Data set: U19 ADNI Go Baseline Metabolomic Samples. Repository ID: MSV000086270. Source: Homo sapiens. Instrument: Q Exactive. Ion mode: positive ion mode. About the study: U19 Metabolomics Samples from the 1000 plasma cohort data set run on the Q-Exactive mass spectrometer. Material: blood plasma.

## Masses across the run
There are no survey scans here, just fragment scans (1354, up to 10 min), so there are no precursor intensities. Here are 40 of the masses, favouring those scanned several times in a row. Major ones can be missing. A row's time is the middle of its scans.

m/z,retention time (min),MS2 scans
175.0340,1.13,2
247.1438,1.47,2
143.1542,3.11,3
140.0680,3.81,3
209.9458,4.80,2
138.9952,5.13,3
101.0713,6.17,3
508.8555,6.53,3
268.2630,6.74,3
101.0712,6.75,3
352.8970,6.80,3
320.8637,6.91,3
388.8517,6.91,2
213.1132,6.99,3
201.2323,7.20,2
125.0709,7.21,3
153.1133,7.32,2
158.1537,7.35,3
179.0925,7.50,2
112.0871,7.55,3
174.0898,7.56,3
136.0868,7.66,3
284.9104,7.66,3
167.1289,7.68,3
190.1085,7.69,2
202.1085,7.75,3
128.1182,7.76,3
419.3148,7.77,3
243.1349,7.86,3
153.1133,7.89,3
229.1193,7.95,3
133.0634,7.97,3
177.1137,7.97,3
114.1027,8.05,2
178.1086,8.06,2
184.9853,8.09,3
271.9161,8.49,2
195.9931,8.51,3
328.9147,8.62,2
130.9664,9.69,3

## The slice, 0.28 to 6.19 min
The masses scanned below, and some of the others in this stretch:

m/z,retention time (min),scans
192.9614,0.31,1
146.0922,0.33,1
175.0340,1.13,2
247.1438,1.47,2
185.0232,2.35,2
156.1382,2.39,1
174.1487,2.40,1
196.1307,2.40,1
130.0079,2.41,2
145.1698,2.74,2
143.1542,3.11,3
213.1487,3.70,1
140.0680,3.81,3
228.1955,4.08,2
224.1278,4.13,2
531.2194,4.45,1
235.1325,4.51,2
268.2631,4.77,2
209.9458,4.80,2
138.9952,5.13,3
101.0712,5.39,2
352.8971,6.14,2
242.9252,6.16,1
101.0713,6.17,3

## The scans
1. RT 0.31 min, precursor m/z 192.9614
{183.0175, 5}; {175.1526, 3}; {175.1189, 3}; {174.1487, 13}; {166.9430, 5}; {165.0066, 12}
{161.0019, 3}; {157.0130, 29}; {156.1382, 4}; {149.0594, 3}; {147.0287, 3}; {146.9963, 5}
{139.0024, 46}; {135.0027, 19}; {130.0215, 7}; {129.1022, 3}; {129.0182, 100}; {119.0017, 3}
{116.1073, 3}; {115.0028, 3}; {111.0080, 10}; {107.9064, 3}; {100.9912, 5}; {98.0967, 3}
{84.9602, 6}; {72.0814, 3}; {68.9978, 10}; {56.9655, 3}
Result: No formula scored well. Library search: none.

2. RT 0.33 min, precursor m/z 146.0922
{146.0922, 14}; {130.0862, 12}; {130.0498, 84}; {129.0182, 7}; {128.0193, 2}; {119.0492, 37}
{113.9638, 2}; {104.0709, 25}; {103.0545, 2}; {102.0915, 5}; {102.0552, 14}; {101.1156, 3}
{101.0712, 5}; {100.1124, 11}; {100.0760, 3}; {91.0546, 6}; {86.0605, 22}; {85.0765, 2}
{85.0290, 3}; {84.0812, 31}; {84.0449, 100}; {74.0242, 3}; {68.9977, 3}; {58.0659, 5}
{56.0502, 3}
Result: Likely formula C5H11N3O2 ([M+H]+, ion C5H12N3O2+).

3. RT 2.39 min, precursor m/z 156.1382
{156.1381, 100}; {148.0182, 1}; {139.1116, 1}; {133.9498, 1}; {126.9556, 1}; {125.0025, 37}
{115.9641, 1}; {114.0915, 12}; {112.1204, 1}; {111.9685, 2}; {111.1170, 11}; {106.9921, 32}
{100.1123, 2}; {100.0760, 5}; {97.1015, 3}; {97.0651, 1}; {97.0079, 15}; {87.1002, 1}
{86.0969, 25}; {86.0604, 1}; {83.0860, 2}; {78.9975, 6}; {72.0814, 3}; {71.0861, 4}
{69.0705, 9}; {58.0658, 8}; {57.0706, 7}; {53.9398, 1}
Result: Ion formula probably C9H18NO+.

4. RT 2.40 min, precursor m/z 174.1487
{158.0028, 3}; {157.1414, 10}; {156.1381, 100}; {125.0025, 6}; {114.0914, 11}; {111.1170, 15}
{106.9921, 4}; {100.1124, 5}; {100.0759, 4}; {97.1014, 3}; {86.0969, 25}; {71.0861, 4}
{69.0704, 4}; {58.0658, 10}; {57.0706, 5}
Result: Likely formula C9H19NO2 ([M+H]+, ion C9H20NO2+). (p = 0.86).
Annotated peaks:
- 156.1381 = C9H18NO+ loss of H2O
- 114.0914 = C6H12NO+ loss of C3H8O
- 111.1170 = C8H15+ loss of CH5NO2
- 100.1124 = C6H14N+ loss of C3H6O2
- 86.0969 = C5H12N+ loss of C4H8O2
- 69.0704 = C5H9+
- 58.0658 = C3H8N+
- 57.0706 = C4H9+

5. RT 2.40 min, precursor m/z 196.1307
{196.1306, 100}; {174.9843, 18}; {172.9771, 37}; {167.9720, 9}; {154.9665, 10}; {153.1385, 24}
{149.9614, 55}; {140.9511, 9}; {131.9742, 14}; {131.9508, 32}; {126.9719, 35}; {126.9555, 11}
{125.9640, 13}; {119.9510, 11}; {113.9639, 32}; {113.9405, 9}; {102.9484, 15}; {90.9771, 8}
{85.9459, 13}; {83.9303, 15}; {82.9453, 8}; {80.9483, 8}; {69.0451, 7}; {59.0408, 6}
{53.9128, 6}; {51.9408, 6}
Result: Appears at about the same time as scan 4, and together they fit one molecule, C9H19NO2, as [M+H]+ there and [M+Na]+ here. So this ion is probably C9H19NNaO2+.

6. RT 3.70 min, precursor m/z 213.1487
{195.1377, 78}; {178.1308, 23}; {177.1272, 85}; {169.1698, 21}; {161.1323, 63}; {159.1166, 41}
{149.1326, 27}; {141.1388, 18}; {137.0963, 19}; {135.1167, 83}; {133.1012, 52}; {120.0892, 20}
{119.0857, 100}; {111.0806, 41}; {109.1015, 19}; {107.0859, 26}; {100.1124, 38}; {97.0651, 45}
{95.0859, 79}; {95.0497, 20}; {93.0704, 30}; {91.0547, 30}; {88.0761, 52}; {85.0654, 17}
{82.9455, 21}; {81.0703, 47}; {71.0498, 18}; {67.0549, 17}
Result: Likely formula C12H20O3 ([M+H]+, ion C12H21O3+). (p = 0.72).
Annotated peaks:
- 195.1377 = C12H19O2+ loss of H2O
- 177.1272 = C12H17O+ loss of 2 H2O
- 159.1166 = C12H15+ loss of 3 H2O
- 149.1326 = C11H17+ loss of CH2O2 + H2O
- 137.0963 = C9H13O+ loss of C3H8O2
- 135.1167 = C10H15+ loss of C2H6O3
- 133.1012 = C10H13+
- 119.0857 = C9H11+
- 111.0806 = C7H11O+
- 109.1015 = C8H13+
- 107.0859 = C8H11+
- 97.0651 = C6H9O+
- 95.0859 = C7H11+
- 95.0497 = C6H7O+
- 93.0704 = C7H9+
- 91.0547 = C7H7+
- 85.0654 = C5H9O+
- 81.0703 = C6H9+
- 71.0498 = C4H7O+
- 67.0549 = C5H7+

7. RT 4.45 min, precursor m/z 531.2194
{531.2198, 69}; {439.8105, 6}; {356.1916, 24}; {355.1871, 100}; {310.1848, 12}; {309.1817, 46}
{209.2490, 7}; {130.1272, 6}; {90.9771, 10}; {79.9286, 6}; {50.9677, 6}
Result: Ion formula probably C26H36NaO10+. This ion alone may not settle the call.

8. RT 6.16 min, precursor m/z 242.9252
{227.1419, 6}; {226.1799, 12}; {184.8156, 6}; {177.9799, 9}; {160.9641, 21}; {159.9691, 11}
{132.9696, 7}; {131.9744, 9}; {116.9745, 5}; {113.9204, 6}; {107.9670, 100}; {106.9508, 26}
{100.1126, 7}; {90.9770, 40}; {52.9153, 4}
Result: Likely inorganic or metal-containing ion. (p = 0.80)

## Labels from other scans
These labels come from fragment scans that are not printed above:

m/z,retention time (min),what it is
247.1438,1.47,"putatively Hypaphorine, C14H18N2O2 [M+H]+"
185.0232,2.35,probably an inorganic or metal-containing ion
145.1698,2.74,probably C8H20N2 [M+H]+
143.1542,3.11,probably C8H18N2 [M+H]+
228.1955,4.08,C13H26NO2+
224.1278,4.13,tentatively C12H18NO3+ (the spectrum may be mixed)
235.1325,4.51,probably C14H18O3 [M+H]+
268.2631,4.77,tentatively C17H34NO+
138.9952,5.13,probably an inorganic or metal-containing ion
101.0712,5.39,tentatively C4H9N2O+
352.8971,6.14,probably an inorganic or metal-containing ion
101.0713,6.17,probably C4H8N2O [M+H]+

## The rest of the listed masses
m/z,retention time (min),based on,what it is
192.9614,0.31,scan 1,unlabelled
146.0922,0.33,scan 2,probably C5H11N3O2 [M+H]+
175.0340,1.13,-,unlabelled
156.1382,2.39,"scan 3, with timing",probably [M+H-H2O]+ of the molecule that gives 174.1487 (C9H19NO2)
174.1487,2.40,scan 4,probably C9H19NO2 [M+H]+
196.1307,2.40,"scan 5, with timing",probably [M+Na]+ of the molecule that gives 174.1487 (C9H19NO2)
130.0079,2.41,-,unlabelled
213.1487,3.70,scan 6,probably C12H20O3 [M+H]+
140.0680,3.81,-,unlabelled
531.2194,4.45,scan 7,tentatively C26H36NaO10+
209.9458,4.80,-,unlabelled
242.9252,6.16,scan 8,probably an inorganic or metal-containing ion

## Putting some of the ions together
- At 2.40 min, 3 masses probably come from one molecule, C9H19NO2: 174.1487 [M+H]+, 196.1307 [M+Na]+ and 156.1382 [M+H-H2O]+.